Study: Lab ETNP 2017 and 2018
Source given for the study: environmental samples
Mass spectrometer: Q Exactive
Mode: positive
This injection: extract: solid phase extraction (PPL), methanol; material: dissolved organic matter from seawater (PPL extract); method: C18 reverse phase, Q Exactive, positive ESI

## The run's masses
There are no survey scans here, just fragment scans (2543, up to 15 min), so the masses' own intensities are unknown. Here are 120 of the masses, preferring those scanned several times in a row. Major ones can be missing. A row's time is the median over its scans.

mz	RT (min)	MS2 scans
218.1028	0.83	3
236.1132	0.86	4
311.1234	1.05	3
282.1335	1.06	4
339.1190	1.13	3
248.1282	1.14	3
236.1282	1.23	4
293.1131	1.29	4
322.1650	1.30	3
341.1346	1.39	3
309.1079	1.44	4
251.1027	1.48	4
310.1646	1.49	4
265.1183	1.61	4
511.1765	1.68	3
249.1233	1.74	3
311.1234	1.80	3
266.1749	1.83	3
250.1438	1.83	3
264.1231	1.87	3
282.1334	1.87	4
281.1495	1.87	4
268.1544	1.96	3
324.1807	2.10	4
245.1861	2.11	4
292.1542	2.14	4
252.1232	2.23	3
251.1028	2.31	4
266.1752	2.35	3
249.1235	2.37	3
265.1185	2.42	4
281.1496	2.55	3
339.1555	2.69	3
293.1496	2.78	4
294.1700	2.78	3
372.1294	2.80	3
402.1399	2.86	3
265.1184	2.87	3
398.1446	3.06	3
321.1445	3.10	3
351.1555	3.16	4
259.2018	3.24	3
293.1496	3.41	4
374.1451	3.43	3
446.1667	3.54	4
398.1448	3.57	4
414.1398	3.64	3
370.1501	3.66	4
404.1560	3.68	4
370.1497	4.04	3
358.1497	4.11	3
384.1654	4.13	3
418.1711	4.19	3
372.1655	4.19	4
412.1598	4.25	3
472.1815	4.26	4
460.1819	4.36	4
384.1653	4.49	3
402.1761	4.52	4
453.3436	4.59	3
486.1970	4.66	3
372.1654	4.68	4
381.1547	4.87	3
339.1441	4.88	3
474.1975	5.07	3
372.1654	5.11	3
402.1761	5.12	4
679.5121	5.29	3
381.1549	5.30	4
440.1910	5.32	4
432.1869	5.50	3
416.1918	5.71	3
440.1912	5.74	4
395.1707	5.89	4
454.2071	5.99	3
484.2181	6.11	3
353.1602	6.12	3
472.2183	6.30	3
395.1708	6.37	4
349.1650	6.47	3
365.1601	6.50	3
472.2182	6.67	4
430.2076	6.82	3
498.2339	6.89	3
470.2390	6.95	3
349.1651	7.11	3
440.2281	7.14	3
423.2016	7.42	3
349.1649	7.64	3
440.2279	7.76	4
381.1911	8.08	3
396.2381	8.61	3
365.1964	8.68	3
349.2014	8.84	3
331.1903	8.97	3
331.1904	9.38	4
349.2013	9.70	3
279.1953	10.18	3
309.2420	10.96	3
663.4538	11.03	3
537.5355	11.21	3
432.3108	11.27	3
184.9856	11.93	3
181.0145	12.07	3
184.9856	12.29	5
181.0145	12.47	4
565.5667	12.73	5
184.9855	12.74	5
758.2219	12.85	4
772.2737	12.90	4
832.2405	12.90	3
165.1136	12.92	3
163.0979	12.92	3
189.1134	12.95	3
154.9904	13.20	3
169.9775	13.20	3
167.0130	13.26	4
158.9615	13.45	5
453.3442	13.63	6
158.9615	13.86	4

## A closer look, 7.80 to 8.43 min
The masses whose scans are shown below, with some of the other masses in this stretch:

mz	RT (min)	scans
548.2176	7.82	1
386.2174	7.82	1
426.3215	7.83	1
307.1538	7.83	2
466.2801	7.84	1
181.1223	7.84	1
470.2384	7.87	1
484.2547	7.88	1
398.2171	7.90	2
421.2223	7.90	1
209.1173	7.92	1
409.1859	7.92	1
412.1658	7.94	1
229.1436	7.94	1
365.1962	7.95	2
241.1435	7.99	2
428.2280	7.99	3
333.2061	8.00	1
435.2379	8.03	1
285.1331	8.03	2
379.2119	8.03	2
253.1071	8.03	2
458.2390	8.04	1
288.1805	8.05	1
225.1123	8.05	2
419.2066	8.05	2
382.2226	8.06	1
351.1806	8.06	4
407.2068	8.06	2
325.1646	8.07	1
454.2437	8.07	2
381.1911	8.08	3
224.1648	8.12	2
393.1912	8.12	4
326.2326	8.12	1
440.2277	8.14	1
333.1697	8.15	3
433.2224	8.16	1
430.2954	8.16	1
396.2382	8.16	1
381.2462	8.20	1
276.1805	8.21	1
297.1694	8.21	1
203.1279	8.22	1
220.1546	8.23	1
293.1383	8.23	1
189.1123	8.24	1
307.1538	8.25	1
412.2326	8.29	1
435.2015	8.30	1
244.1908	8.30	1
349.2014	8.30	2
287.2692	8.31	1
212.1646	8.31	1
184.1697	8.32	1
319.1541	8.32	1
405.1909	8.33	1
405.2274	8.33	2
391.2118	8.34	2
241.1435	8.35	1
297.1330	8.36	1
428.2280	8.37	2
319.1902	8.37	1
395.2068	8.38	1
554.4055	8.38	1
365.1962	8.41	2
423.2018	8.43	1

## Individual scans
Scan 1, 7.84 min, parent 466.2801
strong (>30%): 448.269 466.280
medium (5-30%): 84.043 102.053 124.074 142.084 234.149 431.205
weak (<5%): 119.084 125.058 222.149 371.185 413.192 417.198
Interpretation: Likely formula C25H39NO7 ([M+H]+, ion C25H40NO7+). A better scan would help confirm this. Estimated probability 0.72.
Fragment ions: 222.149 = C13H20NO2+; 234.149 = C14H20NO2+; 371.185 = C22H27O5+; 448.269 = C25H38NO6+ (H2O lost); 466.280 = precursor

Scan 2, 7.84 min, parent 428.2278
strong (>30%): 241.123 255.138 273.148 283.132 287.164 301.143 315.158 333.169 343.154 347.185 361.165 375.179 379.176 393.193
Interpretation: Likely formula C21H30O8 ([M+NH4]+, ion C21H34NO8+). Estimated probability 0.94.
Fragment ions: 283.132 = C18H19O3+; 287.164 = C18H23O3+; 301.143 = C18H21O4+; 315.158 = C19H23O4+; 333.169 = C19H25O5+; 343.154 = C20H23O5+; 347.185 = C20H27O5+; 361.165 = C20H25O6+; 375.179 = C21H27O6+ (2 H2O + NH3 lost); 379.176 = C20H27O7+

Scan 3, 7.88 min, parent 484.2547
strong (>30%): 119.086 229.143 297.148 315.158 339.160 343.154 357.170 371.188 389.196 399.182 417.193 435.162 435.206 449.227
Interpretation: Best ion formula, uncertain: C24H38NO9+. Estimated probability 0.78.
Fragment ions: 119.086 = C9H11+; 229.143 = C12H21O4+; 339.160 = C21H23O4+; 357.170 = C21H25O5+; 389.196 = C22H29O6+; 399.182 = C23H27O6+

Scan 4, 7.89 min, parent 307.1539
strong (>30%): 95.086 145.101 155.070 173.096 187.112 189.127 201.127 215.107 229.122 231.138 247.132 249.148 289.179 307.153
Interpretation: Ion formula C17H23O5+; adduct and structure open. Estimated probability 1.00.
Fragment ions: 95.086 = C7H11+; 145.101 = C11H13+; 155.070 = C8H11O3+; 173.096 = C12H13O+; 187.112 = C13H15O+; 189.127 = C13H17O+; 201.127 = C14H17O+; 215.107 = C14H15O2+ (C3H8O3 lost); 229.122 = C15H17O2+ (C2H6O3 lost); 231.138 = C15H19O2+ (C2H4O3 lost); 247.132 = C15H19O3+ (C2H4O2 lost); 249.148 = C15H21O3+ (C2H2O2 lost); 307.153 = precursor

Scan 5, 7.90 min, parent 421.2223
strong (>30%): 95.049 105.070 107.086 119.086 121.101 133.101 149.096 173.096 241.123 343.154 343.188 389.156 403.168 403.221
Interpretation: Ion formula C23H33O7+; adduct and structure open. This ion alone may not settle the call. Estimated probability 0.91.
Fragment ions: 95.049 = C6H7O+; 105.070 = C8H9+; 107.086 = C8H11+; 119.086 = C9H11+; 121.101 = C9H13+; 133.101 = C10H13+; 149.096 = C10H13O+; 173.096 = C12H13O+; 241.123 = C16H17O2+; 343.154 = C20H23O5+

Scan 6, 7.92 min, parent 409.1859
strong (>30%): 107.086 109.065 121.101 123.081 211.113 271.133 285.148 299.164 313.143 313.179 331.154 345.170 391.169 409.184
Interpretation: Likely formula C21H28O8 ([M+H]+, ion C21H29O8+). Estimated probability 0.89.
Fragment ions: 107.086 = C8H11+; 109.065 = C7H9O+; 121.101 = C9H13+; 123.081 = C8H11O+; 211.113 = C15H15O+; 271.133 = C17H19O3+; 285.148 = C18H21O3+; 299.164 = C19H23O3+; 313.143 = C19H21O4+; 313.179 = C20H25O3+ (CH4O5 lost); 331.154 = C19H23O5+ (C2H6O3 lost); 345.170 = C20H25O5+ (CH2O2 + H2O lost); 409.184 = precursor

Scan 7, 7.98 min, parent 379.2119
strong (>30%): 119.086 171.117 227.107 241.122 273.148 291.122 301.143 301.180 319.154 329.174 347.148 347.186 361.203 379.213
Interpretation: Likely formula C21H30O6 ([M+H]+, ion C21H31O6+). Estimated probability 0.83.
Fragment ions: 119.086 = C9H11+; 171.117 = C13H15+; 273.148 = C17H21O3+; 291.122 = C16H19O5+ (C5H12O lost); 301.143 = C18H21O4+; 301.180 = C19H25O3+ (C2H6O3 lost); 319.154 = C18H23O5+ (C3H8O lost); 329.174 = C20H25O4+; 347.186 = C20H27O5+ (CH4O lost); 379.213 = precursor

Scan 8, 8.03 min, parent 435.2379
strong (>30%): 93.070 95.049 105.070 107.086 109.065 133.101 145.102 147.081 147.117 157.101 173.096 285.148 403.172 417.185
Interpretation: Best ion formula, uncertain: C24H35O7+. Estimated probability 0.57.
Fragment ions: 93.070 = C7H9+; 95.049 = C6H7O+; 105.070 = C8H9+; 107.086 = C8H11+; 109.065 = C7H9O+; 133.101 = C10H13+; 145.102 = C11H13+; 147.081 = C10H11O+; 147.117 = C11H15+; 157.101 = C12H13+; 173.096 = C12H13O+; 285.148 = C18H21O3+

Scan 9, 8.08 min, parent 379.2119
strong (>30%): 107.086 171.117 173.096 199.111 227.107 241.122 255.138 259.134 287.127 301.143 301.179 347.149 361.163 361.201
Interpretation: Likely formula C21H30O6 ([M+H]+, ion C21H31O6+). Estimated probability 0.84.
Fragment ions: 107.086 = C8H11+; 171.117 = C13H15+; 173.096 = C12H13O+; 199.111 = C14H15O+; 259.134 = C16H19O3+; 301.143 = C18H21O4+; 301.179 = C19H25O3+ (C2H6O3 lost); 361.201 = C21H29O5+ (H2O lost)

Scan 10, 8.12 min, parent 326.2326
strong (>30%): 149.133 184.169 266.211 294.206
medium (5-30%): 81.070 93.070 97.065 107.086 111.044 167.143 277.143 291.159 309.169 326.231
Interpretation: Ion formula C18H32NO4+; adduct and structure open. Estimated probability 1.00.
Fragment ions: 81.070 = C6H9+; 93.070 = C7H9+; 97.065 = C6H9O+; 107.086 = C8H11+; 111.044 = C6H7O2+; 149.133 = C11H17+; 167.143 = C11H19O+; 184.169 = C11H22NO+; 266.211 = C16H28NO2+ (C2H4O2 lost); 294.206 = C17H28NO3+ (CH4O lost); 326.231 = precursor

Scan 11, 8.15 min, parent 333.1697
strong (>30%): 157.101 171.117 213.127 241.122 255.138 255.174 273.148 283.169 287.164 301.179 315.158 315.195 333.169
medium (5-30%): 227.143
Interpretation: Ion formula C19H25O5+; adduct and structure open. Estimated probability 1.00.
Fragment ions: 157.101 = C12H13+; 171.117 = C13H15+; 213.127 = C15H17O+; 227.143 = C16H19O+; 241.122 = C16H17O2+ (C3H8O3 lost); 255.138 = C17H19O2+ (C2H6O3 lost); 255.174 = C18H23O+ (CH2O4 lost); 273.148 = C17H21O3+ (C2H4O2 lost); 287.164 = C18H23O3+ (CH2O2 lost); 315.158 = C19H23O4+ (H2O lost); 333.169 = precursor

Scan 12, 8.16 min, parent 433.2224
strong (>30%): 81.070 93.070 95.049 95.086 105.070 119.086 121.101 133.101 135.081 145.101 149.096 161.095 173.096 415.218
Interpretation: Ion formula C24H33O7+; adduct and structure open. Estimated probability 1.00.
Fragment ions: 81.070 = C6H9+; 93.070 = C7H9+; 95.049 = C6H7O+; 95.086 = C7H11+; 105.070 = C8H9+; 119.086 = C9H11+; 121.101 = C9H13+; 133.101 = C10H13+; 135.081 = C9H11O+; 145.101 = C11H13+; 149.096 = C10H13O+; 161.095 = C11H13O+; 173.096 = C12H13O+

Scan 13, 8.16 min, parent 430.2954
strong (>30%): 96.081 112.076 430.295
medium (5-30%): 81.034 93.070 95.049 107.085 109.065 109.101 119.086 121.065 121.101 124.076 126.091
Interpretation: Ion formula C26H40NO4+; adduct and structure open. Estimated probability 1.00.
Fragment ions: 81.034 = C5H5O+; 93.070 = C7H9+; 95.049 = C6H7O+; 96.081 = C6H10N+; 107.085 = C8H11+; 109.065 = C7H9O+; 109.101 = C8H13+; 112.076 = C6H10NO+; 119.086 = C9H11+; 121.065 = C8H9O+; 121.101 = C9H13+; 124.076 = C7H10NO+; 126.091 = C7H12NO+; 430.295 = precursor

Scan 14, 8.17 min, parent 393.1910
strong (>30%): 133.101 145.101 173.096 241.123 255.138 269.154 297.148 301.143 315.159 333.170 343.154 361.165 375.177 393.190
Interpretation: Ion formula C21H29O7+; adduct and structure open. Estimated probability 1.00.
Fragment ions: 133.101 = C10H13+; 145.101 = C11H13+; 173.096 = C12H13O+; 241.123 = C16H17O2+; 255.138 = C17H19O2+; 269.154 = C18H21O2+; 297.148 = C19H21O3+; 301.143 = C18H21O4+ (C3H8O3 lost); 315.159 = C19H23O4+ (C2H6O3 lost); 333.170 = C19H25O5+ (C2H4O2 lost); 343.154 = C20H23O5+; 361.165 = C20H25O6+ (CH4O lost); 393.190 = precursor

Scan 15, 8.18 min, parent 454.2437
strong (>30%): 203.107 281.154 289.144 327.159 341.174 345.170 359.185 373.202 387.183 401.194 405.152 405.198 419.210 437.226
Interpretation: Likely formula C23H32O8 ([M+NH4]+, ion C23H36NO8+). Estimated probability 0.95. Likely class: Prenol lipids.
Fragment ions: 203.107 = C13H15O2+; 289.144 = C17H21O4+; 327.159 = C20H23O4+; 341.174 = C21H25O4+; 345.170 = C20H25O5+; 359.185 = C21H27O5+; 373.202 = C22H29O5+

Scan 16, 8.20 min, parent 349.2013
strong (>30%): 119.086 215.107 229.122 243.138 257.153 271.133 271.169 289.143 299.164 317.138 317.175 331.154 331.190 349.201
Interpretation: Ion formula C20H29O5+; adduct and structure open. Estimated probability 1.00.
Fragment ions: 119.086 = C9H11+; 215.107 = C14H15O2+; 229.122 = C15H17O2+; 243.138 = C16H19O2+; 257.153 = C17H21O2+ (C3H8O3 lost); 271.133 = C17H19O3+; 271.169 = C18H23O2+ (C2H6O3 lost); 289.143 = C17H21O4+ (C3H8O lost); 299.164 = C19H23O3+; 317.175 = C19H25O4+ (CH4O lost); 331.190 = C20H27O4+ (H2O lost); 349.201 = precursor

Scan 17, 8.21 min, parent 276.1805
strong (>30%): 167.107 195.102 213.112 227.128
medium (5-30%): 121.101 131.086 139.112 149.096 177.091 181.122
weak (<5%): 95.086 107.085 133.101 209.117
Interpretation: Likely formula C13H22O5 ([M+NH4]+, ion C13H26NO5+). Estimated probability 1.00.
Chance of each structure for C13H22O5 [M+NH4]+: dimethyl 4-oxoundecanedioate, COC(=O)CCCCCCC(=O)CCC(=O)OC: 43%; dimethyl 6-oxoundecanedioate, COC(=O)CCCCC(=O)CCCCC(=O)OC: 9%; dimethyl 5-oxoundecanedioate, COC(=O)CCCCCC(=O)CCCC(=O)OC: 6%; dimethyl 2-(4-oxobutyl)heptanedioate, COC(=O)CCCCC(CCCC=O)C(=O)OC: 6%; not listed: 36%
Fragment ions: 95.086 = C7H11+; 107.085 = C8H11+; 121.101 = C9H13+; 131.086 = C10H11+; 139.112 = C9H15O+; 149.096 = C10H13O+; 167.107 = C10H15O2+; 177.091 = C11H13O2+; 181.122 = C11H17O2+; 195.102 = C11H15O3+; 213.112 = C11H17O4+; 227.128 = C12H19O4+

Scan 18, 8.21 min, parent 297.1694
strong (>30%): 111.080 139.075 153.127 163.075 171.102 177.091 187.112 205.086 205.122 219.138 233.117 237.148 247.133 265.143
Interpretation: Ion formula C16H25O5+; adduct and structure open. Estimated probability 1.00.
Fragment ions: 111.080 = C7H11O+; 139.075 = C8H11O2+; 153.127 = C10H17O+; 163.075 = C10H11O2+; 171.102 = C9H15O3+; 177.091 = C11H13O2+; 187.112 = C13H15O+; 205.122 = C13H17O2+ (C3H8O3 lost); 219.138 = C14H19O2+ (C2H6O3 lost); 233.117 = C14H17O3+; 237.148 = C14H21O3+ (C2H4O2 lost); 247.133 = C15H19O3+; 265.143 = C15H21O4+ (CH4O lost)

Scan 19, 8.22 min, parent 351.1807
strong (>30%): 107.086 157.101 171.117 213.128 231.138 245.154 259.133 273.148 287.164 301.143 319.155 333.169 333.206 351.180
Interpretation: Likely formula C19H26O6 ([M+H]+, ion C19H27O6+). Estimated probability 0.88.
Fragment ions: 107.086 = C8H11+; 157.101 = C12H13+; 171.117 = C13H15+; 213.128 = C15H17O+; 231.138 = C15H19O2+; 245.154 = C16H21O2+; 259.133 = C16H19O3+ (C3H8O3 lost); 273.148 = C17H21O3+ (C2H6O3 lost); 287.164 = C18H23O3+ (CH2O2 + H2O lost); 301.143 = C18H21O4+; 319.155 = C18H23O5+ (CH4O lost); 333.169 = C19H25O5+ (H2O lost); 351.180 = precursor

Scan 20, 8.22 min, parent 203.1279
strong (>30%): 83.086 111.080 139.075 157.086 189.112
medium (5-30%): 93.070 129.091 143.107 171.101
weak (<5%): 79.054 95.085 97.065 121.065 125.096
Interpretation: Likely formula C10H18O4 ([M+H]+, ion C10H19O4+). Estimated probability 0.99. Likely class: Fatty Acyls.
Chance of each structure for C10H18O4 [M+H]+: 8-ethoxy-8-oxooctanoic acid, CCOC(=O)CCCCCCC(=O)O: 18%; Dimethyl suberate, COC(=O)CCCCCCC(=O)OC: 13%; Sebacic acid, O=C(O)CCCCCCCCC(=O)O: 9%; COC(=O)CCCCCCCC(=O)O: 8%; not listed: 52%
Fragment ions: 83.086 = C6H11+; 93.070 = C7H9+; 111.080 = C7H11O+ (C3H8O3 lost); 121.065 = C8H9O+; 125.096 = C8H13O+ (C2H6O3 lost); 129.091 = C7H13O2+ (C3H6O2 lost); 139.075 = C8H11O2+; 143.107 = C8H15O2+ (C2H4O2 lost); 157.086 = C8H13O3+ (C2H6O lost); 171.101 = C9H15O3+ (CH4O lost); 189.112 = C9H17O4+ (CH2 lost)

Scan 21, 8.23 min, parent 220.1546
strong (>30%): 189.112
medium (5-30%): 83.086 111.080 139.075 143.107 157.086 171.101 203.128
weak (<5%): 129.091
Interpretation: Appears at about the same time as scan 20, and together they fit one molecule, C10H18O4, as [M+H]+ there and [M+NH4]+ here. That would make the ion C10H22NO4+.
Chance of each structure for C10H18O4 [M+NH4]+: Dimethyl suberate, COC(=O)CCCCCCC(=O)OC: 43%; COC(=O)CCCCCCCC(=O)O: 4%; Sebacic acid, O=C(O)CCCCCCCCC(=O)O: 3%; not listed: 50%
Fragment ions: 83.086 = C6H11+; 111.080 = C7H11O+; 139.075 = C8H11O2+; 143.107 = C8H15O2+ (C2H7NO2 lost); 157.086 = C8H13O3+; 171.101 = C9H15O3+; 189.112 = C9H17O4+ (CH5N lost); 203.128 = C10H19O4+ (NH3 lost)

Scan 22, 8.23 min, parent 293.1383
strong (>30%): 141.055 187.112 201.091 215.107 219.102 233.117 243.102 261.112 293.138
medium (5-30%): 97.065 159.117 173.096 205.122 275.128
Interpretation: Ion formula C16H21O5+; adduct and structure open. Estimated probability 1.00.
Fragment ions: 97.065 = C6H9O+; 141.055 = C7H9O3+; 159.117 = C12H15+; 173.096 = C12H13O+; 187.112 = C13H15O+; 201.091 = C13H13O2+ (C3H8O3 lost); 205.122 = C13H17O2+ (C3H4O3 lost); 215.107 = C14H15O2+ (C2H6O3 lost); 219.102 = C13H15O3+ (C3H6O2 lost); 233.117 = C14H17O3+ (C2H4O2 lost); 243.102 = C15H15O3+; 261.112 = C15H17O4+ (CH4O lost); 275.128 = C16H19O4+ (H2O lost); 293.138 = precursor

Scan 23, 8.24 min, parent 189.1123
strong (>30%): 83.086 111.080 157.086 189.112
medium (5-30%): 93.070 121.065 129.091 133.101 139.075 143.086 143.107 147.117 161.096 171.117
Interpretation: Ion formula C9H17O4+; adduct and structure open. Estimated probability 1.00.
Fragment ions: 83.086 = C6H11+; 93.070 = C7H9+; 111.080 = C7H11O+ (C2H6O3 lost); 121.065 = C8H9O+; 129.091 = C7H13O2+ (C2H4O2 lost); 139.075 = C8H11O2+; 143.107 = C8H15O2+ (CH2O2 lost); 157.086 = C8H13O3+ (CH4O lost); 189.112 = precursor

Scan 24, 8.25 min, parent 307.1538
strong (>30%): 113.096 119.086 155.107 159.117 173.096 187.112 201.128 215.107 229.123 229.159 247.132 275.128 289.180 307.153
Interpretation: Ion formula C17H23O5+; adduct and structure open. Estimated probability 1.00.
Fragment ions: 113.096 = C7H13O+; 119.086 = C9H11+; 155.107 = C9H15O2+; 159.117 = C12H15+; 173.096 = C12H13O+; 187.112 = C13H15O+; 201.128 = C14H17O+; 215.107 = C14H15O2+ (C3H8O3 lost); 229.123 = C15H17O2+ (C2H6O3 lost); 229.159 = C16H21O+ (CH2O4 lost); 247.132 = C15H19O3+ (C2H4O2 lost); 275.128 = C16H19O4+ (CH4O lost); 307.153 = precursor

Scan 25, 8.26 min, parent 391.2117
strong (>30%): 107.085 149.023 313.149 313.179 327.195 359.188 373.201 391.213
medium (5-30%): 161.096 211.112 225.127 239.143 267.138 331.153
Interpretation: [M+H]+ of C22H30O6; best candidate, uncertain: Neoquassin, COC1=CC(C)C2CC3OC(O)CC4C(C)=C(OC)C(=O)C(C2(C)C1=O)C34C. Estimated probability 0.58.
Chance of each structure for C22H30O6 [M+H]+: Neoquassin, COC1=CC(C)C2CC3OC(O)CC4C(C)=C(OC)C(=O)C(C2(C)C1=O)C34C: 58%; COC1=CC(C)C2CC(O)C3(C)C(CC=O)C(C)=C(OC)C(=O)C3C2(C)C1=O: 4%; not listed: 38%
Fragment ions: 107.085 = C8H11+; 149.023 = C8H5O3+; 161.096 = C11H13O+; 211.112 = C15H15O+; 225.127 = C16H17O+; 239.143 = C17H19O+; 313.179 = C20H25O3+ (C2H6O3 lost); 327.195 = C21H27O3+ (CH2O2 + H2O lost); 331.153 = C19H23O5+ (C3H8O lost); 373.201 = C22H29O5+ (H2O lost); 391.213 = precursor

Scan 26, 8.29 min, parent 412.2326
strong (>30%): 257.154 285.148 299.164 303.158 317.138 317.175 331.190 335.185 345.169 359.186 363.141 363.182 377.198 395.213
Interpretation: Ion formula C21H34NO7+; adduct and structure open. Estimated probability 1.00.
Fragment ions: 285.148 = C18H21O3+; 299.164 = C19H23O3+; 303.158 = C18H23O4+; 317.138 = C18H21O5+; 317.175 = C19H25O4+; 331.190 = C20H27O4+; 335.185 = C19H27O5+ (C2H7NO2 lost); 345.169 = C20H25O5+; 359.186 = C21H27O5+ (2 H2O + NH3 lost); 363.182 = C20H27O6+

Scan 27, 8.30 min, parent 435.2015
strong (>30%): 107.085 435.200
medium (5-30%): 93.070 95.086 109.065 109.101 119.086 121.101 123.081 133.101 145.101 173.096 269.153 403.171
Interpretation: Ion formula C23H31O8+; adduct and structure open. Estimated probability 0.98.
Fragment ions: 93.070 = C7H9+; 95.086 = C7H11+; 107.085 = C8H11+; 109.065 = C7H9O+; 109.101 = C8H13+; 119.086 = C9H11+; 121.101 = C9H13+; 123.081 = C8H11O+; 133.101 = C10H13+; 145.101 = C11H13+; 173.096 = C12H13O+; 269.153 = C18H21O2+; 435.200 = precursor

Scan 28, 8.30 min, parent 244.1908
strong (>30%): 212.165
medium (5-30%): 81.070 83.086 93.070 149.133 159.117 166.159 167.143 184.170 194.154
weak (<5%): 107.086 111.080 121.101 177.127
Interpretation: Likely formula C13H25NO3 ([M+H]+, ion C13H26NO3+). Estimated probability 1.00.
Fragment ions: 81.070 = C6H9+; 83.086 = C6H11+; 93.070 = C7H9+; 107.086 = C8H11+; 149.133 = C11H17+; 159.117 = C12H15+; 166.159 = C11H20N+ (C2H6O3 lost); 167.143 = C11H19O+ (C2H7NO2 lost); 177.127 = C12H17O+; 184.170 = C11H22NO+ (C2H4O2 lost); 194.154 = C12H20NO+; 212.165 = C12H22NO2+ (CH4O lost)

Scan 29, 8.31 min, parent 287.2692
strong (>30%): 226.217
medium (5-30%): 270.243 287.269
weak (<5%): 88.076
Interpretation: Likely formula C16H34N2O2 ([M+H]+, ion C16H35N2O2+). Estimated probability 0.99.
Chance of each structure for C16H34N2O2 [M+H]+: N-[2-(2-hydroxyethylamino)ethyl]dodecanamide, CCCCCCCCCCCC(=O)NCCNCCO: 23%; not listed: 77%
Fragment ions: 226.217 = C14H28NO+ (C2H7NO lost); 270.243 = C16H32NO2+ (NH3 lost); 287.269 = precursor

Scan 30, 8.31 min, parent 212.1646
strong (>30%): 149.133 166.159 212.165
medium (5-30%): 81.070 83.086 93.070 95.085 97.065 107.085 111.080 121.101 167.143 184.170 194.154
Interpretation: Ion formula C12H22NO2+; adduct and structure open. Estimated probability 1.00.
Fragment ions: 81.070 = C6H9+; 83.086 = C6H11+; 93.070 = C7H9+; 95.085 = C7H11+; 97.065 = C6H9O+; 107.085 = C8H11+; 111.080 = C7H11O+; 121.101 = C9H13+ (C3H9NO2 lost); 149.133 = C11H17+ (CH5NO2 lost); 166.159 = C11H20N+ (CH2O2 lost); 167.143 = C11H19O+ (CH3NO lost); 184.170 = C11H22NO+ (CO lost); 194.154 = C12H20NO+ (H2O lost); 212.165 = precursor

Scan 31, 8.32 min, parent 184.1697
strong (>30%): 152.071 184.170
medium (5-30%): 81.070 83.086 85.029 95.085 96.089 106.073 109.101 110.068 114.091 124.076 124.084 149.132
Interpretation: Best ion formula, uncertain: C11H22NO+.

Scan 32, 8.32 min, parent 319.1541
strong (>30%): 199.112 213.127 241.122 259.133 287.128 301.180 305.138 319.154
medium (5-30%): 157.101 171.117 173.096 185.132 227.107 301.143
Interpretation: Ion formula C18H23O5+; adduct and structure open. Estimated probability 1.00.
Fragment ions: 157.101 = C12H13+; 171.117 = C13H15+; 173.096 = C12H13O+; 185.132 = C14H17+; 199.112 = C14H15O+; 213.127 = C15H17O+; 227.107 = C15H15O2+ (C3H8O3 lost); 241.122 = C16H17O2+ (C2H6O3 lost); 259.133 = C16H19O3+ (C2H4O2 lost); 287.128 = C17H19O4+ (CH4O lost); 301.143 = C18H21O4+ (H2O lost); 305.138 = C17H21O5+ (CH2 lost); 319.154 = precursor

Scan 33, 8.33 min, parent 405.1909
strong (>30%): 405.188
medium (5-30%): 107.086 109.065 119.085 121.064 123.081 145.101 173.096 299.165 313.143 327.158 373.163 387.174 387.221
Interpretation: Likely formula C22H28O7 ([M+H]+, ion C22H29O7+). Estimated probability 0.83.
Fragment ions: 107.086 = C8H11+; 109.065 = C7H9O+; 119.085 = C9H11+; 121.064 = C8H9O+; 123.081 = C8H11O+; 145.101 = C11H13+; 173.096 = C12H13O+; 299.165 = C19H23O3+; 313.143 = C19H21O4+ (C3H8O3 lost); 327.158 = C20H23O4+ (C2H6O3 lost); 373.163 = C21H25O6+ (CH4O lost); 405.188 = precursor

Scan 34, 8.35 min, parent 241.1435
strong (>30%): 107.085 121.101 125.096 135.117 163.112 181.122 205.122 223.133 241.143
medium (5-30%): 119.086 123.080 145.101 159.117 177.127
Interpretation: Likely formula C13H20O4 ([M+H]+, ion C13H21O4+). Estimated probability 0.96.
Fragment ions: 107.085 = C8H11+; 119.086 = C9H11+; 121.101 = C9H13+; 123.080 = C8H11O+; 125.096 = C8H13O+; 135.117 = C10H15+; 145.101 = C11H13+; 159.117 = C12H15+; 163.112 = C11H15O+ (C2H6O3 lost); 177.127 = C12H17O+ (CH2O2 + H2O lost); 181.122 = C11H17O2+ (C2H4O2 lost); 205.122 = C13H17O2+ (2 H2O lost); 223.133 = C13H19O3+ (H2O lost); 241.143 = precursor

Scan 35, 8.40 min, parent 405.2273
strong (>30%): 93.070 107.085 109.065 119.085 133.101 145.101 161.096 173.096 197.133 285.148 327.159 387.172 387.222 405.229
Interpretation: Likely formula C23H32O6 ([M+H]+, ion C23H33O6+). Estimated probability 0.83.
Chance of each structure for C23H32O6 [M+H]+: C=C(C)C1C=CC(C)C(=O)C23CC(C)C(OC(C)=O)C2(C=C(C)C(O)C1OC)O3: 8%; Atranone P, COC1=C(C(C)C)C2CC=C(C)C3OC(=O)CC3C(=O)C(C)CCC2(C)OC1=O: 6%; COC1=CC(C)C2CC3OC(=O)CC4(O)C(C)C5CCOC5C(C2(C)C1=O)C34C: 5%; not listed: 81%
Fragment ions: 93.070 = C7H9+; 107.085 = C8H11+; 109.065 = C7H9O+; 119.085 = C9H11+; 133.101 = C10H13+; 145.101 = C11H13+; 161.096 = C11H13O+; 173.096 = C12H13O+; 197.133 = C15H17+; 285.148 = C18H21O3+; 327.159 = C20H23O4+; 405.229 = precursor

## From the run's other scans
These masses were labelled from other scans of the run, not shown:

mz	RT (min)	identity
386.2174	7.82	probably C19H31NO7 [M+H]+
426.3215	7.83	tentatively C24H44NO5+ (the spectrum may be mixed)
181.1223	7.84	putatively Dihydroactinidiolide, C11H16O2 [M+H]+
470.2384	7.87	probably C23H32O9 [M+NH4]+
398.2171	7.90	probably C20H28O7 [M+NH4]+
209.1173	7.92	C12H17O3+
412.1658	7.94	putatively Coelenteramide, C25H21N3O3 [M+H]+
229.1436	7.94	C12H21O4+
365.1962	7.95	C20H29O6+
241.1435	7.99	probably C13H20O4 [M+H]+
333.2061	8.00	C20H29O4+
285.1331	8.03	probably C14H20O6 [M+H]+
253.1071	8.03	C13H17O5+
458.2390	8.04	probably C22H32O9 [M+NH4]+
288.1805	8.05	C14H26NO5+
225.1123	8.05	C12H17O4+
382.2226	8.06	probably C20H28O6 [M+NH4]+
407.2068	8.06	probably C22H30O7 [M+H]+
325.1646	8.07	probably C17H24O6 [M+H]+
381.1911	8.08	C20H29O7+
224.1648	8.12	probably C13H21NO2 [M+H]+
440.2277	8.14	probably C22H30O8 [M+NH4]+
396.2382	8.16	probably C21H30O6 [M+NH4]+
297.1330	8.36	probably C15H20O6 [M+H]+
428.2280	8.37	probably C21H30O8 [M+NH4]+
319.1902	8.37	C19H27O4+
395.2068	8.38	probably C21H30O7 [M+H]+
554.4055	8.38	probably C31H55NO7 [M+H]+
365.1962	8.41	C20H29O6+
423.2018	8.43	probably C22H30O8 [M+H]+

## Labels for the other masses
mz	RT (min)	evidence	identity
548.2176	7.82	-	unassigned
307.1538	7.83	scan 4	C17H23O5+
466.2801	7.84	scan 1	probably C25H39NO7 [M+H]+
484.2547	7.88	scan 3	tentatively C24H38NO9+
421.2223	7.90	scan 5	probably C23H33O7+
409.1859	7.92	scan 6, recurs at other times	probably C21H28O8 [M+H]+ (perhaps background, or a peak's tail)
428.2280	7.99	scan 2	probably C21H30O8 [M+NH4]+
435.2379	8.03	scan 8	tentatively C24H35O7+
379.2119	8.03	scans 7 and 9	probably C21H30O6 [M+H]+
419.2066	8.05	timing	probably [M+H-H2O]+ of the molecule that gives 454.2437 (C23H32O8)
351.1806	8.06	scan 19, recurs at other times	probably C19H26O6 [M+H]+ (perhaps background, or a peak's tail)
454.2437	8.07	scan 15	probably C23H32O8 [M+NH4]+
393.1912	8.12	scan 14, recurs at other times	C21H29O7+ (perhaps background, or a peak's tail)
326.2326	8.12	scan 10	C18H32NO4+
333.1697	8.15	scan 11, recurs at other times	C19H25O5+ (perhaps background, or a peak's tail)
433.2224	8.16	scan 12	C24H33O7+
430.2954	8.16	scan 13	C26H40NO4+
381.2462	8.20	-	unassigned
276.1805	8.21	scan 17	probably C13H22O5 [M+NH4]+
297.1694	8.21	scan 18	C16H25O5+
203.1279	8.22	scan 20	probably C10H18O4 [M+H]+
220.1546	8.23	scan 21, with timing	probably [M+NH4]+ of the molecule that gives 203.1279 (C10H18O4)
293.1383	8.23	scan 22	C16H21O5+
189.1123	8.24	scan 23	C9H17O4+
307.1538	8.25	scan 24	C17H23O5+
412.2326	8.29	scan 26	C21H34NO7+
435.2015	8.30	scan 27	C23H31O8+
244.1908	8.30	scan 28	probably C13H25NO3 [M+H]+
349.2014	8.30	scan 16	C20H29O5+
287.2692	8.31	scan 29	probably C16H34N2O2 [M+H]+
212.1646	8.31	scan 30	C12H22NO2+
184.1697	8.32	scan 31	tentatively C11H22NO+
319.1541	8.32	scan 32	C18H23O5+
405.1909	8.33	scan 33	probably C22H28O7 [M+H]+
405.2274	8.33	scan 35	probably C23H32O6 [M+H]+
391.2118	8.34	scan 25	tentatively Neoquassin, C22H30O6 [M+H]+
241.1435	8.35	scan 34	probably C13H20O4 [M+H]+

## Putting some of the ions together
- At 8.07 min, 2 masses probably come from one molecule, C23H32O8: 454.2437 [M+NH4]+ and 419.2066 [M+H-H2O]+.
- At 8.22 min, 2 masses probably come from one molecule, C10H18O4: 203.1279 [M+H]+ and 220.1546 [M+NH4]+.